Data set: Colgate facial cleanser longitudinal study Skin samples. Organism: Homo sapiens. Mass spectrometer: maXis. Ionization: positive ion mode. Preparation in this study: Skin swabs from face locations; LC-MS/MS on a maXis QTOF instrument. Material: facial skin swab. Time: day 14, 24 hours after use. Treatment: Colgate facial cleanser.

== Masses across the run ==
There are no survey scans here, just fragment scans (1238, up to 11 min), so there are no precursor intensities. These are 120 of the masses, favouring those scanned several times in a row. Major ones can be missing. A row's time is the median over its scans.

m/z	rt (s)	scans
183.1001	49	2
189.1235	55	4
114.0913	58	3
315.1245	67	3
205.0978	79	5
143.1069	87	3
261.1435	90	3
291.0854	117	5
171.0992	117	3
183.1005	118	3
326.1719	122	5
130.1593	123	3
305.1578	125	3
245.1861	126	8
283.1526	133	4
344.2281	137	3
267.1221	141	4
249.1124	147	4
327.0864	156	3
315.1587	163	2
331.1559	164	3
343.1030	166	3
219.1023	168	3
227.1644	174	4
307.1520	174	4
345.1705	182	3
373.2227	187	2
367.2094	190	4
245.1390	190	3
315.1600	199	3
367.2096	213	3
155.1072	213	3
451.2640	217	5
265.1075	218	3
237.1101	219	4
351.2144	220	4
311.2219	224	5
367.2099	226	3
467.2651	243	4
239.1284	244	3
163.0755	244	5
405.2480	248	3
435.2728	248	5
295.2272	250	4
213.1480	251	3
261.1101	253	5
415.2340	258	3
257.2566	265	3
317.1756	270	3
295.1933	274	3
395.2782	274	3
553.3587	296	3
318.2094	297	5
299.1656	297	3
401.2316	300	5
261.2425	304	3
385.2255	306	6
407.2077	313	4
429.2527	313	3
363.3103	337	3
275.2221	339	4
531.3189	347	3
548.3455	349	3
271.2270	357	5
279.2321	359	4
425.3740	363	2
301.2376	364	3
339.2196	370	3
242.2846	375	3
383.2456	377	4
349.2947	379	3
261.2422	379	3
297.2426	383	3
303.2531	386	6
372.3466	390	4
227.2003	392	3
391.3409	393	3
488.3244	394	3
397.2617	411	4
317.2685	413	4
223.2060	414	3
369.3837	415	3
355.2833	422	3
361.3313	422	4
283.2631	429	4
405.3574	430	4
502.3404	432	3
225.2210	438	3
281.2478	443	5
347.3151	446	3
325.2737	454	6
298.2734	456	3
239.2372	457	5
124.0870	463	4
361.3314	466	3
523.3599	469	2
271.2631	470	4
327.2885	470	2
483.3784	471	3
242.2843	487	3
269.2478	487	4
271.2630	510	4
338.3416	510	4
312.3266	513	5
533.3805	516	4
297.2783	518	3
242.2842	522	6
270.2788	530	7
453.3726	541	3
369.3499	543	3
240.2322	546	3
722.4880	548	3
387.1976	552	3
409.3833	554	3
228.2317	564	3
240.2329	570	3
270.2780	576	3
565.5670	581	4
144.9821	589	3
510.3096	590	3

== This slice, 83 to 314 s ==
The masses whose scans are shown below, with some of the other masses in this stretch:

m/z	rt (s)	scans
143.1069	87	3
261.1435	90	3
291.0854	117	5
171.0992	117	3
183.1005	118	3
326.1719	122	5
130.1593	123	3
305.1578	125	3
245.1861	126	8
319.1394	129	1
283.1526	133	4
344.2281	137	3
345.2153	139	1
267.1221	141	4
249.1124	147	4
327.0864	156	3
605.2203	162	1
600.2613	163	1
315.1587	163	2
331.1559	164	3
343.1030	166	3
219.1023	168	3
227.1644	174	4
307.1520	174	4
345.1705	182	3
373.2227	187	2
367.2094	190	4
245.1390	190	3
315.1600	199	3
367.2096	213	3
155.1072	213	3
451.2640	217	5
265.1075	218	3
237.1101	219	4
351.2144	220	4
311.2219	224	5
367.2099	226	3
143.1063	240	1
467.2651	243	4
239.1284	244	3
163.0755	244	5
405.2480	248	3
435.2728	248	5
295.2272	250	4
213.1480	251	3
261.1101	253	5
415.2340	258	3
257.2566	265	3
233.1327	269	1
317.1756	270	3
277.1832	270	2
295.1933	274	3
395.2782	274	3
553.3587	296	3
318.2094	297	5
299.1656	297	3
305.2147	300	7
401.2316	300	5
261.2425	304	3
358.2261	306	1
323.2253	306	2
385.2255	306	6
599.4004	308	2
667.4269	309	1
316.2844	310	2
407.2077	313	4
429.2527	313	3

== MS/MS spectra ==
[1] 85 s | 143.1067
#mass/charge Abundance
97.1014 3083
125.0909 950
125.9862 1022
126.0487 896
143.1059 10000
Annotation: Likely formula C8H14O2 ([M+H]+, ion C8H15O2+). Confidence 0.95.
Possible structures for C8H14O2 [M+H]+ (probability): 0.32 CCCC1CCCC(=O)O1; 0.04 2-hydroxy-3,3,4-trimethylcyclopentan-1-one, CC1CC(=O)C(O)C1(C)C; 0.03 3-ethyl-2-methylpent-4-enoic acid, C=CC(CC)C(C)C(=O)O; 0.61 other
Peaks: 143.1059 C8H15O2+ precursor; 97.1014 C7H13+

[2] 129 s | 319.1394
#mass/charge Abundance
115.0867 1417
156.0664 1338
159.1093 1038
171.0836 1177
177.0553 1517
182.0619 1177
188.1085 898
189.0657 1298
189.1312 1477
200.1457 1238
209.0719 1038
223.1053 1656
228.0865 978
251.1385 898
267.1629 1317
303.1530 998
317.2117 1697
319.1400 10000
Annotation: Small ions: 115.0867 C5H11N2O+.

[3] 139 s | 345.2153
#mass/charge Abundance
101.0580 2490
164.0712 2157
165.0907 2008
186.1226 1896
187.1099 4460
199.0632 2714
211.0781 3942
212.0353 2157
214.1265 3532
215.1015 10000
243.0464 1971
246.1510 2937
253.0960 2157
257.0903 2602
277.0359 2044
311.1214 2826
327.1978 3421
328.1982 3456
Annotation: Ion formula probably C15H29N4O5+. This scan alone may not settle the call.

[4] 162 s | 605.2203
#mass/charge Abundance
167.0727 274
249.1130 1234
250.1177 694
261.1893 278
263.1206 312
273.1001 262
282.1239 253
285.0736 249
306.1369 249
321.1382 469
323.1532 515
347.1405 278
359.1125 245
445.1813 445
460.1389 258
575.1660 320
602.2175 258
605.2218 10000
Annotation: [M+Na]+ of C28H38O13; a weak lead is Lyoniresinol 9'-glucoside, COc1cc(C2c3c(cc(OC)c(O)c3OC)CC(CO)C2COC2OC(CO)C(O)C(O)C2O)cc(OC)c1O or something close to it. This scan alone may not settle the call. Confidence 0.53.
Peaks: 605.2218 C28H38NaO13+ precursor; 249.1130 C14H17O4+

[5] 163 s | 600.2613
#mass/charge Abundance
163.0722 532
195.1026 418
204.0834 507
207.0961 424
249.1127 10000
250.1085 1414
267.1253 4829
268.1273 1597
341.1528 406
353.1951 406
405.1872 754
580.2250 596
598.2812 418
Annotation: Appears at about the same time as scan 4, and the two masses fit one molecule, C28H38O13, as [M+Na]+ there and [M+NH4]+ here. So this ion is probably C28H42NO13+.
Peaks: 405.1872 C22H29O7+; 353.1951 C19H29O6+; 250.1085 C13H16NO4+; 249.1127 C14H17O4+; 195.1026 C11H15O3+

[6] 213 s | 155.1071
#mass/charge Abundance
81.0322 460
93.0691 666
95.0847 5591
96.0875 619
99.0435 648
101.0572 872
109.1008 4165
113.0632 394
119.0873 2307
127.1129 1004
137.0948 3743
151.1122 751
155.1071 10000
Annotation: Likely formula C9H14O2 ([M+H]+, ion C9H15O2+). Confidence 0.87.
Possible structures for C9H14O2 [M+H]+ (probability): 0.13 5-pent-1-enyloxolan-2-one, CCCC=CC1CCC(=O)O1; 0.04 5-(3-methylbut-1-enyl)oxolan-2-one, CC(C)C=CC1CCC(=O)O1; 0.83 other
Peaks: 155.1071 C9H15O2+ precursor; 137.0948 C9H13O+; 127.1129 C8H15O+; 109.1008 C8H13+; 99.0435 C5H7O2+; 95.0847 C7H11+; 93.0691 C7H9+; 81.0322 C5H5O+

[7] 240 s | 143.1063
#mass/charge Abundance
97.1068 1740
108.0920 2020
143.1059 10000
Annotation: Ion formula probably C8H15O2+. Possibly formed in the source. Confidence 0.71.

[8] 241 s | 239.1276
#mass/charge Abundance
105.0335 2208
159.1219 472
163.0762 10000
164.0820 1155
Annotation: Likely formula C13H18O4 ([M+H]+, ion C13H19O4+). Confidence 0.99. Likely class: Benzene and substituted derivatives.
Peaks: 163.0762 C10H11O2+; 105.0335 C7H5O+

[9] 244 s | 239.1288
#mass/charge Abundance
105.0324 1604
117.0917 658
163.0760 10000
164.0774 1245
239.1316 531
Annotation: Likely formula C13H18O4 ([M+H]+, ion C13H19O4+). Confidence 0.97.
Peaks: 163.0760 C10H11O2+; 117.0917 C6H13O2+; 105.0324 C7H5O+

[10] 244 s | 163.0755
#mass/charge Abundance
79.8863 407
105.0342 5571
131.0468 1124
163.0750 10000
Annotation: The ion is C10H11O2+. Possibly formed in the source. Confidence 0.93.
Peaks: 163.0750 C10H11O2+ precursor; 105.0342 C7H5O+

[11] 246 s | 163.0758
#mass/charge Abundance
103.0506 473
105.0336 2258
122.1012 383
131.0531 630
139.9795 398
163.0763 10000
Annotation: The ion is C10H11O2+. Possibly formed in the source. Confidence 0.99.
Peaks: 163.0763 C10H11O2+ precursor; 105.0336 C7H5O+

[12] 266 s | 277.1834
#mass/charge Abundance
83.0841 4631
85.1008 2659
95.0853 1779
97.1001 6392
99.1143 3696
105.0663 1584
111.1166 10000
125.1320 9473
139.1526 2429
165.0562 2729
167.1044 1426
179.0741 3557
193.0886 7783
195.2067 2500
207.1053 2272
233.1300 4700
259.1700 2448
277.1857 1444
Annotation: The ion is C14H29O3S+. Confidence 0.97.
Peaks: 277.1857 C14H29O3S+ precursor; 207.1053 C9H19O3S+; 193.0886 C8H17O3S+; 179.0741 C7H15O3S+; 125.1320 C9H17+; 111.1166 C8H15+; 97.1001 C7H13+; 95.0853 C7H11+; 85.1008 C6H13+; 83.0841 C6H11+

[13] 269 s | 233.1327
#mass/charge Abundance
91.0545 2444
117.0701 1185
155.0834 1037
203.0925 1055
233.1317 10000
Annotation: The ion is C18H17+. Confidence 0.98.
Peaks: 233.1317 C18H17+ precursor; 117.0701 C9H9+; 91.0545 C7H7+

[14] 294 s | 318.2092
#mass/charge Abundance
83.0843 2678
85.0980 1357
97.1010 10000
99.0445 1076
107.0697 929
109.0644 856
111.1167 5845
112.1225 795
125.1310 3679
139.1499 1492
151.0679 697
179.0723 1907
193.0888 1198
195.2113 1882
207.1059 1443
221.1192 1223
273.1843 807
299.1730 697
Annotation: The ion is C16H32NO3S+. Confidence 0.91.
Peaks: 221.1192 C10H21O3S+; 207.1059 C9H19O3S+; 195.2113 C14H27+; 193.0888 C8H17O3S+; 179.0723 C7H15O3S+; 125.1310 C9H17+; 111.1167 C8H15+; 109.0644 C7H9O+; 107.0697 C4H11O3+; 99.0445 C5H7O2+; 97.1010 C7H13+; 83.0843 C6H11+

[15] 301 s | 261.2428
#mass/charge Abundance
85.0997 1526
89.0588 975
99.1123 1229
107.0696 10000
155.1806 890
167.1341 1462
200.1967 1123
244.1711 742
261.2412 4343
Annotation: Likely formula C15H32O3 ([M+H]+, ion C15H33O3+). Confidence 0.94. Likely class: Organooxygen compounds.
Possible structures for C15H32O3 [M+H]+ (probability): 0.26 2-(2-undecoxyethoxy)ethanol, CCCCCCCCCCCOCCOCCO; 0.04 2-(2-undecan-2-yloxyethoxy)ethanol, CCCCCCCCCC(C)OCCOCCO; 0.70 other
Peaks: 261.2412 C15H33O3+ precursor; 107.0696 C4H11O3+; 85.0997 C6H13+

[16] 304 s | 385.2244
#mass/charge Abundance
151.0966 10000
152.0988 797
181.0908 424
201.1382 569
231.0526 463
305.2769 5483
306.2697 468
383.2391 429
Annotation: [M+H]+ of C17H36O7S; a weak lead is 2-[2-(2-undecoxyethoxy)ethoxy]ethyl hydrogen sulfate, CCCCCCCCCCCOCCOCCOCCOS(=O)(=O)O or something close to it. This scan alone may not settle the call. Confidence 0.54.
Peaks: 231.0526 C6H15O7S+; 151.0966 C6H15O4+

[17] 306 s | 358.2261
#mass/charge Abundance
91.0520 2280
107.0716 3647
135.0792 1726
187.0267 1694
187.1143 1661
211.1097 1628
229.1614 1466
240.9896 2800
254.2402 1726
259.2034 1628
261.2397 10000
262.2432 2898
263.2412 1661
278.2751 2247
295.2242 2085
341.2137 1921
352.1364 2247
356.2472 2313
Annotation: The ion is C15H36NO6S+. This scan alone may not settle the call. Much of the strong signal is not assigned to this ion.

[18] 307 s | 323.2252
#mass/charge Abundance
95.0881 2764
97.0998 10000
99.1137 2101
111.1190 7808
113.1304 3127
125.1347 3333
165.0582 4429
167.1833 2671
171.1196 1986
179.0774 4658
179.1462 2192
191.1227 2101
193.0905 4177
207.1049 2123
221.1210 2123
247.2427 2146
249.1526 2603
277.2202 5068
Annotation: Ion formula probably C16H35O4S+. Much of the strong signal is not assigned to this ion.

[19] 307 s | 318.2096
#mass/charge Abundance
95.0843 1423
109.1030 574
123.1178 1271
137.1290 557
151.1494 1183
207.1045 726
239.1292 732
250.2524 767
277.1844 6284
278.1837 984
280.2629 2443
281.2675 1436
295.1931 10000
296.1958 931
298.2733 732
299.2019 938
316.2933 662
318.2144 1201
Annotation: Ion formula probably C16H32NO3S+. This scan alone may not settle the call. Much of the strong signal is not assigned to this ion.

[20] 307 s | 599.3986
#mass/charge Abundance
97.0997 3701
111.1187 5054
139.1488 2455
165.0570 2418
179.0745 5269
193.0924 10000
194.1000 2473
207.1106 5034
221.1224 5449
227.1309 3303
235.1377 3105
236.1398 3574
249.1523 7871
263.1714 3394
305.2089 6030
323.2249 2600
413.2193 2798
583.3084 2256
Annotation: Small ions: 139.1488 C10H19+, 97.0997 C7H13+.

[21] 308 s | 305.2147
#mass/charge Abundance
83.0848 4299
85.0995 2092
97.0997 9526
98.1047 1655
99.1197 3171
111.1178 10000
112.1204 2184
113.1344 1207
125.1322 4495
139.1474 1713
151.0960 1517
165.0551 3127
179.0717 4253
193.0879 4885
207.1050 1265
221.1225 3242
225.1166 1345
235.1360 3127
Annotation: Small ions: 139.1474 C10H19+, 125.1322 C9H17+, 111.1178 C8H15+, 97.0997 C7H13+, 83.0848 C6H11+. Formula candidates: C16H33O3S+, score 0.39.

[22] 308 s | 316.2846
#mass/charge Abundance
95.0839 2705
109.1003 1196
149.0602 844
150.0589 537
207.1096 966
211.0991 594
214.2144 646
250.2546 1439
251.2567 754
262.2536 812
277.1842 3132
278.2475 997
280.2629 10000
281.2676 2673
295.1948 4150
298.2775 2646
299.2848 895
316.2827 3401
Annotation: The ion is C18H38NO3+.

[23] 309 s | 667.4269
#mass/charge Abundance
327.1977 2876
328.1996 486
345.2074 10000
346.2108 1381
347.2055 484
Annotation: The ion is C32H68NaO8S2+. This ion alone may not settle the call. Confidence 0.91.

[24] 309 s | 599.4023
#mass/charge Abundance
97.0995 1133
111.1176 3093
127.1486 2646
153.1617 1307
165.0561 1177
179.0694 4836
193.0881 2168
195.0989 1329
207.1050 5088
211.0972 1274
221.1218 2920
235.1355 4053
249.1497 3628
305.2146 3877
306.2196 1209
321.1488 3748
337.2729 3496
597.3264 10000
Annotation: Small ions: 127.1486 C9H19+, 111.1176 C8H15+.

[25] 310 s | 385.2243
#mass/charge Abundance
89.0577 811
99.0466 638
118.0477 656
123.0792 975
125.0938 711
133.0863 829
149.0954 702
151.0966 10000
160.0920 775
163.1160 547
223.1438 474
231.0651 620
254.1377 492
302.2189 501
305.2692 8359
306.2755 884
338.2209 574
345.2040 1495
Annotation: [M+H]+ of C17H36O7S; a weak lead is 2-[2-(2-undecoxyethoxy)ethoxy]ethyl hydrogen sulfate, CCCCCCCCCCCOCCOCCOCCOS(=O)(=O)O or something close to it. Confidence 0.58. Likely class: Organic sulfuric acids and derivatives. This scan alone may not settle the call.
Peaks: 305.2692 C17H37O4+; 163.1160 C8H19OS+; 151.0966 C6H15O4+; 149.0954 C10H13O+; 133.0863 C6H13O3+; 123.0792 C8H11O+

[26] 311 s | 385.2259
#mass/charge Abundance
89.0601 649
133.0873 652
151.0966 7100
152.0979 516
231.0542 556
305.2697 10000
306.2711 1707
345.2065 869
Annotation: [M+H]+ of C17H36O7S; a weak lead is 2-[2-(2-undecoxyethoxy)ethoxy]ethyl hydrogen sulfate, CCCCCCCCCCCOCCOCCOCCOS(=O)(=O)O or something close to it. Confidence 0.62. Likely class: Organic sulfuric acids and derivatives. This scan alone may not settle the call.
Peaks: 305.2697 C17H37O4+; 231.0542 C6H15O7S+; 151.0966 C6H15O4+; 89.0601 C4H9O2+

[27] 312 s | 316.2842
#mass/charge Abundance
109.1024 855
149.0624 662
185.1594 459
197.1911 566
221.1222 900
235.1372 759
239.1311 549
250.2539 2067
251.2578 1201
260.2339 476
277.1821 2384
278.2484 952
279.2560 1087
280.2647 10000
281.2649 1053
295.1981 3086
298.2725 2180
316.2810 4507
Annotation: The ion is C18H38NO3+. Confidence 0.92.
Possible structures for C18H37NO3 [M+H]+ (probability): 0.15 Prosopine, CC(O)CCCCCCCCCCC1CCC(O)C(CO)N1; 0.85 other
Peaks: 316.2810 C18H38NO3+ precursor; 298.2725 C18H36NO2+; 280.2647 C18H34NO+; 250.2539 C17H32N+; 197.1911 C13H25O+

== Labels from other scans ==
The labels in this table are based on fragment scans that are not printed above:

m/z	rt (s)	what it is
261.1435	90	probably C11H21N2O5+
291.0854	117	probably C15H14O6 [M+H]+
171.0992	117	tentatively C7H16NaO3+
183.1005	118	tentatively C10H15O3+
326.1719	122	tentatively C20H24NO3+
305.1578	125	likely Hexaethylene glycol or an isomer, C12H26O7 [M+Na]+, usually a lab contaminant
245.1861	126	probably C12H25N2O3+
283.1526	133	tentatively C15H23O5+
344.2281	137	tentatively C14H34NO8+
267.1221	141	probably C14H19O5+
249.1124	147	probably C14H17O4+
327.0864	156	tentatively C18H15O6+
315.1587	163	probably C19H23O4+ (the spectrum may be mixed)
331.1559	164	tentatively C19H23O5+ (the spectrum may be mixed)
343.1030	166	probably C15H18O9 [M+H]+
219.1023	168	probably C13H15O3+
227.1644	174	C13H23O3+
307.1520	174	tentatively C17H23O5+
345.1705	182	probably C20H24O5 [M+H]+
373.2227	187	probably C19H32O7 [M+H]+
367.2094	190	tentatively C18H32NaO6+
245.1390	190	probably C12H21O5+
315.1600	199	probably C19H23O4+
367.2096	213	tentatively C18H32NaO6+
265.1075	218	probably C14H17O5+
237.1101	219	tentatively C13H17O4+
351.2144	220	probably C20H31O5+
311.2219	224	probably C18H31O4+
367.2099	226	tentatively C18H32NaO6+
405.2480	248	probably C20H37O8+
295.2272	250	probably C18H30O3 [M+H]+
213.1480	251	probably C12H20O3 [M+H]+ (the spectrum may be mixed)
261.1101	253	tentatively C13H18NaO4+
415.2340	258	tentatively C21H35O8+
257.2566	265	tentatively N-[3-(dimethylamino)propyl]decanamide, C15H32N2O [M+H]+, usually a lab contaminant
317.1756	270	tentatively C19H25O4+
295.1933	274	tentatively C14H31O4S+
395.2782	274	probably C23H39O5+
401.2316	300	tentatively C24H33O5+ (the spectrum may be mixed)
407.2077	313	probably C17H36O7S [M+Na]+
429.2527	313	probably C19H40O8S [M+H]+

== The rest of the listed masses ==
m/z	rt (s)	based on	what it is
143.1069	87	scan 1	probably C8H14O2 [M+H]+
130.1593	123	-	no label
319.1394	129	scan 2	no label
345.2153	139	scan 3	tentatively C15H29N4O5+
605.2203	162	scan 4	tentatively Lyoniresinol 9'-glucoside or an isomer, C28H38O13 [M+Na]+
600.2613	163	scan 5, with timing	probably [M+NH4]+ of the molecule that gives 605.2203 (tentatively Lyoniresinol 9'-glucoside or an isomer)
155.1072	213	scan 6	probably C9H14O2 [M+H]+
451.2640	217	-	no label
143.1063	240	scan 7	tentatively C8H15O2+
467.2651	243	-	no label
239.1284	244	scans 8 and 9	probably C13H18O4 [M+H]+
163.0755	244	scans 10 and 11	C10H11O2+
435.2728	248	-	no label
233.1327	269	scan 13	C18H17+
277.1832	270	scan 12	C14H29O3S+
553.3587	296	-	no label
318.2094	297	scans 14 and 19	C16H32NO3S+
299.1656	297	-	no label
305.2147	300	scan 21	no label
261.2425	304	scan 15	probably C15H32O3 [M+H]+
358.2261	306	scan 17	probably C15H36NO6S+ (the spectrum may be mixed)
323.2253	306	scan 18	tentatively C16H35O4S+ (the spectrum may be mixed)
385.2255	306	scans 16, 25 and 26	tentatively 2-[2-(2-undecoxyethoxy)ethoxy]ethyl hydrogen sulfate or an isomer, C17H36O7S [M+H]+, usually a lab contaminant
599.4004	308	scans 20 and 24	no label
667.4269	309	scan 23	probably C32H68NaO8S2+
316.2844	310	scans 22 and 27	probably C18H38NO3+

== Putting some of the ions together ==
- At 162 s, 2 masses probably come from one molecule, tentatively Lyoniresinol 9'-glucoside or an isomer (C28H38O13): 605.2203 [M+Na]+ and 600.2613 [M+NH4]+.